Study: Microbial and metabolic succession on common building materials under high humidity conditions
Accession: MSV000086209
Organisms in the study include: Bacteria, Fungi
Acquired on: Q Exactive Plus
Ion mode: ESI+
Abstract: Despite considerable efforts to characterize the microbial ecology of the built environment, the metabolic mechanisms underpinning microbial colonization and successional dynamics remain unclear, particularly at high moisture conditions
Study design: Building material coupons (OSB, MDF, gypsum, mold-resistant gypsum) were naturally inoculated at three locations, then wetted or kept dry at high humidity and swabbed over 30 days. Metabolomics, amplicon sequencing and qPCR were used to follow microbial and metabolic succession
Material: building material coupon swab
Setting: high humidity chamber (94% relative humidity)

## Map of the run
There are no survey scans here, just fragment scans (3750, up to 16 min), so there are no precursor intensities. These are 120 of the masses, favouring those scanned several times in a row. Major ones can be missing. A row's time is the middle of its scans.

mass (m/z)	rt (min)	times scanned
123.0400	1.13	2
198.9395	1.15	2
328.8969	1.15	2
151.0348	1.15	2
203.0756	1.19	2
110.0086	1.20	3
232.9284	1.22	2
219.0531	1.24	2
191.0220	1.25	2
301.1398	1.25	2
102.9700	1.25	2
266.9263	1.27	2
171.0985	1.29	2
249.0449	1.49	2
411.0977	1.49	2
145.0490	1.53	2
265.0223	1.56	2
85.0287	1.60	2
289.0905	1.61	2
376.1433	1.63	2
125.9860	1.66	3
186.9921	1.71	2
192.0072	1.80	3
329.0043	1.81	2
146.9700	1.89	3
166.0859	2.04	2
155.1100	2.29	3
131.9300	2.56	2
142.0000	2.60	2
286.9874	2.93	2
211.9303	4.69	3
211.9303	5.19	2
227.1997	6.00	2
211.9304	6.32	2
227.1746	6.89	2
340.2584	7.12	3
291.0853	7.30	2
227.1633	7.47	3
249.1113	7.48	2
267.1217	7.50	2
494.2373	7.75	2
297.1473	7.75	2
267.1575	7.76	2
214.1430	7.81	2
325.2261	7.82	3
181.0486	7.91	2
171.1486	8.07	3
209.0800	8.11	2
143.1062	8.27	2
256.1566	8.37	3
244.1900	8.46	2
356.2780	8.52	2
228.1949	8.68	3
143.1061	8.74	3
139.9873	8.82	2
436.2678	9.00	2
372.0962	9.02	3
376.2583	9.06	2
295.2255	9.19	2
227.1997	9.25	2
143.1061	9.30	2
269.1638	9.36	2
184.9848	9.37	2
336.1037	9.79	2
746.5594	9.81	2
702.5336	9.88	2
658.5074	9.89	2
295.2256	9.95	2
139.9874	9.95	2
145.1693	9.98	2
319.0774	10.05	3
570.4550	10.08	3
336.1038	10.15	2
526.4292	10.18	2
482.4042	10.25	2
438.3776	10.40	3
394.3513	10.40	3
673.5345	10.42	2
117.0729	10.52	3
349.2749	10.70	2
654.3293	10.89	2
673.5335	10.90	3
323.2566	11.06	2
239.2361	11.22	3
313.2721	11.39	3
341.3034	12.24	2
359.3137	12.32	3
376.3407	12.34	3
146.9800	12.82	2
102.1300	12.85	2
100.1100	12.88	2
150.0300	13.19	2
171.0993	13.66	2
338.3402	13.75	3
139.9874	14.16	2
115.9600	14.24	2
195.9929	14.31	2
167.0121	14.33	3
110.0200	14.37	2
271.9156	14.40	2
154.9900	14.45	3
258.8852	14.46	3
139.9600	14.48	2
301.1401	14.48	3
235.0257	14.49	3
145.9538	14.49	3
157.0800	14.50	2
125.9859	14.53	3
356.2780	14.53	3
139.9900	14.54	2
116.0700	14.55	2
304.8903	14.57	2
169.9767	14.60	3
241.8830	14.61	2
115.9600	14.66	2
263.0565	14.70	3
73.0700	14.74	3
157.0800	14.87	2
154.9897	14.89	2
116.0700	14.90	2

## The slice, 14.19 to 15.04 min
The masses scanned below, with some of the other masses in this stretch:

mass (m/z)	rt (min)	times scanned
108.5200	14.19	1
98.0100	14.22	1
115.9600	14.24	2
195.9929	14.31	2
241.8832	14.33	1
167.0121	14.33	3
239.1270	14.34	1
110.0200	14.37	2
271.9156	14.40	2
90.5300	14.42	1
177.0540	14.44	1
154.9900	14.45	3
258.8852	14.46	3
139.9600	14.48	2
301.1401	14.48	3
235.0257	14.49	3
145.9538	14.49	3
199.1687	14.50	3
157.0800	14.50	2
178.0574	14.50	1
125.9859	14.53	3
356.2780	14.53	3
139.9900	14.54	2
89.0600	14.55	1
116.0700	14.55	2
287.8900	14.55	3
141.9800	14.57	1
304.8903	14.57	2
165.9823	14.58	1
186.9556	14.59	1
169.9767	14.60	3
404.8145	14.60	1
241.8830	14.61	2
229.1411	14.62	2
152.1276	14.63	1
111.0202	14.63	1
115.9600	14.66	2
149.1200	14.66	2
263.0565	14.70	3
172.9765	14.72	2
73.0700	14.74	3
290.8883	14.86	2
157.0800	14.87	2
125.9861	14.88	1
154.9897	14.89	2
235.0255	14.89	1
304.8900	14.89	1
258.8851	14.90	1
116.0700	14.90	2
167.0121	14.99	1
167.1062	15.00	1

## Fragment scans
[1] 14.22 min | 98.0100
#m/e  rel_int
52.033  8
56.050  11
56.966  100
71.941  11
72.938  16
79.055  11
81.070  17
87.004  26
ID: Reads as inorganic or metal-containing ion.

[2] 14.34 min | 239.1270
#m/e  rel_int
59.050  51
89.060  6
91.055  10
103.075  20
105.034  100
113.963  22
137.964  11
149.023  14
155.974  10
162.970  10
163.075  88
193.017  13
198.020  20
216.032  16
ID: Tentative composition C13H19O4+. The call may need more than this one scan.
Candidates for C13H18O4 [M+H]+, with the chance of each:
- 0.07 2-[2-(2-methoxyethoxy)ethoxy]-1-phenylethanone, COCCOCCOCC(=O)c1ccccc1
- 0.05 1-(2-hydroxypropoxy)propan-2-yl benzoate, CC(O)COCC(C)OC(=O)c1ccccc1
- 0.88 not listed
Peak formulas, by exact mass:
- 59.050 C3H7O+
- 89.060 C4H9O2+
- 91.055 C7H7+
- 103.075 C5H11O2+
- 105.034 C7H5O+
- 163.075 C10H11O2+ (loss of C3H8O2)

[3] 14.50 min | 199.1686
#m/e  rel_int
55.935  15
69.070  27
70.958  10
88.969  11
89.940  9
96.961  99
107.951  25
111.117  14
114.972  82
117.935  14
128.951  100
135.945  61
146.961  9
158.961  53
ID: Tentative composition C12H23O2+. Much of the strong signal is not assigned to this ion.

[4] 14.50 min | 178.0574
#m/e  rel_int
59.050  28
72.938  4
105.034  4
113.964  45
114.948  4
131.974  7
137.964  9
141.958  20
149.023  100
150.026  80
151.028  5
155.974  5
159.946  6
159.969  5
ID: Tentative composition C10H9O3+. What was isolated is the M+1 isotope of that ion.

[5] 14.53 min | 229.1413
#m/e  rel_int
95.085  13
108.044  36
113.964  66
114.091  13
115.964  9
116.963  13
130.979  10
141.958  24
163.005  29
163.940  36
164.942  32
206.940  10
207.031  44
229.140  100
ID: Tentative composition C10H22NaO4+. Another ion of the same compound would help confirm this. Much of the strong signal is not assigned to this ion.

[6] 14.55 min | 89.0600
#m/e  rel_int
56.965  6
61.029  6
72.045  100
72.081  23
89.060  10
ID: Ion formula C4H9O2+; adduct and structure open. A better scan would help confirm this. Much of the strong signal is not assigned to this ion.

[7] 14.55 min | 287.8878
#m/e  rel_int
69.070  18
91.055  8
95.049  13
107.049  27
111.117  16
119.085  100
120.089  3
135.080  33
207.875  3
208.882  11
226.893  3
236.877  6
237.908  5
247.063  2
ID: Small ions: 69.070 C5H9+.

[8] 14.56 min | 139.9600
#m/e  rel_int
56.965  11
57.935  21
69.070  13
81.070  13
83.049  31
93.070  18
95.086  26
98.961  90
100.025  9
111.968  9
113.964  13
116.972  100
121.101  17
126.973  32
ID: Unknown.

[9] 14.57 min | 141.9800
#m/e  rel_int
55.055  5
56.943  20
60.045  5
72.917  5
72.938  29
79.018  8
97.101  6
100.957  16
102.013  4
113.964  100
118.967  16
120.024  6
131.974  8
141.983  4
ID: Reads as inorganic or metal-containing ion.

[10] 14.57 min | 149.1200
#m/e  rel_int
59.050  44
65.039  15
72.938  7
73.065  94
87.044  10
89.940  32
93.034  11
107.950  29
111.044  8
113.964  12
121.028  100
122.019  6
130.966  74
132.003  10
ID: No confident match or formula.

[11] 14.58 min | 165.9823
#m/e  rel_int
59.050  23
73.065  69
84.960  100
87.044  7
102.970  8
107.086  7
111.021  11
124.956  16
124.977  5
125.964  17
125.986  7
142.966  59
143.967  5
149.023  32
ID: Reads as inorganic or metal-containing ion.

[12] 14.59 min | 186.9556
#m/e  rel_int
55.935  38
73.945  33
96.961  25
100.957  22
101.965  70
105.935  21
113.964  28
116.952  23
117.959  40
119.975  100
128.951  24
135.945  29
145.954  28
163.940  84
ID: Reads as inorganic or metal-containing ion.

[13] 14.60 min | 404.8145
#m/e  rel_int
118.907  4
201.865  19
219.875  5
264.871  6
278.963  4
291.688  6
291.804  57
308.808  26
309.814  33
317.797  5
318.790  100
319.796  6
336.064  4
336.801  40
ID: Reads as inorganic or metal-containing ion.

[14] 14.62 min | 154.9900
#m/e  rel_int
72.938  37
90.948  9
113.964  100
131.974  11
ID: Reads as inorganic or metal-containing ion.

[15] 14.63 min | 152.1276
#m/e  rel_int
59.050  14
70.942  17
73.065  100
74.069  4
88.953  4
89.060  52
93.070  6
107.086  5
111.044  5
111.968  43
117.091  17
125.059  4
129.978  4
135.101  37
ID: Tentatively 2-(2-Ethoxyethoxy)ethanol, CCOCCOCCO or a related isomer (C6H14O3, [M+NH4]+). Likely class: Organooxygen compounds.
Candidates for C6H14O3 [M+NH4]+, with the chance of each:
- 0.38 2-(2-Ethoxyethoxy)ethanol, CCOCCOCCO
- 0.62 not listed
Peak formulas, by exact mass:
- 59.050 C3H7O+
- 73.065 C4H9O+
- 89.060 C4H9O2+
- 117.091 C6H13O2+ (loss of H2O + NH3)
- 135.101 C6H15O3+ (loss of NH3)

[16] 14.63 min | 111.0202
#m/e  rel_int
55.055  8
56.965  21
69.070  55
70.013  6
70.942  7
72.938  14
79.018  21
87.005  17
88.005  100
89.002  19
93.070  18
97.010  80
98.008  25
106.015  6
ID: Tentative composition C2H8O3P+. Much of the strong signal is not assigned to this ion.

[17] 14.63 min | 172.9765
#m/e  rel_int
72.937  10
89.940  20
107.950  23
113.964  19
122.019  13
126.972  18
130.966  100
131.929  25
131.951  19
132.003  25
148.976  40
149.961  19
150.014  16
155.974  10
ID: Reads as inorganic or metal-containing ion.

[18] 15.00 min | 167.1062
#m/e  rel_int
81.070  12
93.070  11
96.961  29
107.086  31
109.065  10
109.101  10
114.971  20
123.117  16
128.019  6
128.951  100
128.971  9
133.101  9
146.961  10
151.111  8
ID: C10H15O2+; most likely C10H14O2 as [M+H]+. No structure assigned. Much of the strong signal is not assigned to this ion.

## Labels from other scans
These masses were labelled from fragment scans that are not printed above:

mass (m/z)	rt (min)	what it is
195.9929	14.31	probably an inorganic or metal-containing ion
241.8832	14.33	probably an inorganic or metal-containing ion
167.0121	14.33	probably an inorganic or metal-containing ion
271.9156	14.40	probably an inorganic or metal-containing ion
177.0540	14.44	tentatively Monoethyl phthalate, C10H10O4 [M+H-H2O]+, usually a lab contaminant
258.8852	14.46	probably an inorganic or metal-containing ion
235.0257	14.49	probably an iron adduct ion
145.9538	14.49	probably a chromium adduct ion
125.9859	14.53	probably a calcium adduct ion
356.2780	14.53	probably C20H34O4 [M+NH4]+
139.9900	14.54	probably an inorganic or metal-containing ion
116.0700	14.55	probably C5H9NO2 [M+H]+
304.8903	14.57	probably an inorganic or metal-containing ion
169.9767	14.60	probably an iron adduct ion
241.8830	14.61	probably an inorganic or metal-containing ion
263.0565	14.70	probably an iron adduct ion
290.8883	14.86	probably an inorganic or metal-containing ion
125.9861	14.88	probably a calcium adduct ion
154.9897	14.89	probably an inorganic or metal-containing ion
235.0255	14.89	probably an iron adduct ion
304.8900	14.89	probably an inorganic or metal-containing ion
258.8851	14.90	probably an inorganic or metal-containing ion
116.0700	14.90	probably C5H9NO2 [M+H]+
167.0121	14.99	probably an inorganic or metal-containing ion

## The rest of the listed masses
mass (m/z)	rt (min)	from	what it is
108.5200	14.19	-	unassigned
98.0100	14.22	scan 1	probably an inorganic or metal-containing ion
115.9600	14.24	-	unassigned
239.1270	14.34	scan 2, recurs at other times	tentatively C13H19O4+ (perhaps background, or a peak's tail)
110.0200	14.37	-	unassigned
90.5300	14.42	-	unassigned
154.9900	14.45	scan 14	probably an inorganic or metal-containing ion
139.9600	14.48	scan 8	unassigned
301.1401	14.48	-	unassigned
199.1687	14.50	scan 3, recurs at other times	tentatively C12H23O2+ (the spectrum may be mixed) (perhaps background, or a peak's tail)
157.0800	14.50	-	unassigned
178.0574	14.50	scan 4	perhaps an isotope peak of C10H9O3+
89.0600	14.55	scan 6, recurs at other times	probably C4H9O2+ (the spectrum may be mixed) (perhaps background, or a peak's tail)
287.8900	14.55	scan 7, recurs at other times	unassigned (perhaps background, or a peak's tail)
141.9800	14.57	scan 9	probably an inorganic or metal-containing ion
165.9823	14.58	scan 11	probably an inorganic or metal-containing ion
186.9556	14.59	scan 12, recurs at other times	probably an inorganic or metal-containing ion (perhaps background, or a peak's tail)
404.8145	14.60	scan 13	probably an inorganic or metal-containing ion
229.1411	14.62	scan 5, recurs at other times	tentatively C10H22NaO4+ (the spectrum may be mixed) (perhaps background, or a peak's tail)
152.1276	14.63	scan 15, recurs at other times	tentatively 2-(2-Ethoxyethoxy)ethanol or an isomer, C6H14O3 [M+NH4]+, usually a lab contaminant (perhaps background, or a peak's tail)
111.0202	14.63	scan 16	tentatively C2H8O3P+ (the spectrum may be mixed)
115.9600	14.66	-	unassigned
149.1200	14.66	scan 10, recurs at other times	unassigned (perhaps background, or a peak's tail)
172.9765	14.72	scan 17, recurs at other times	probably an inorganic or metal-containing ion (perhaps background, or a peak's tail)
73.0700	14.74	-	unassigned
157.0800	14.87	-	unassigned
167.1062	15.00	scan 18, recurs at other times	probably C10H14O2 [M+H]+ (the spectrum may be mixed) (perhaps background, or a peak's tail)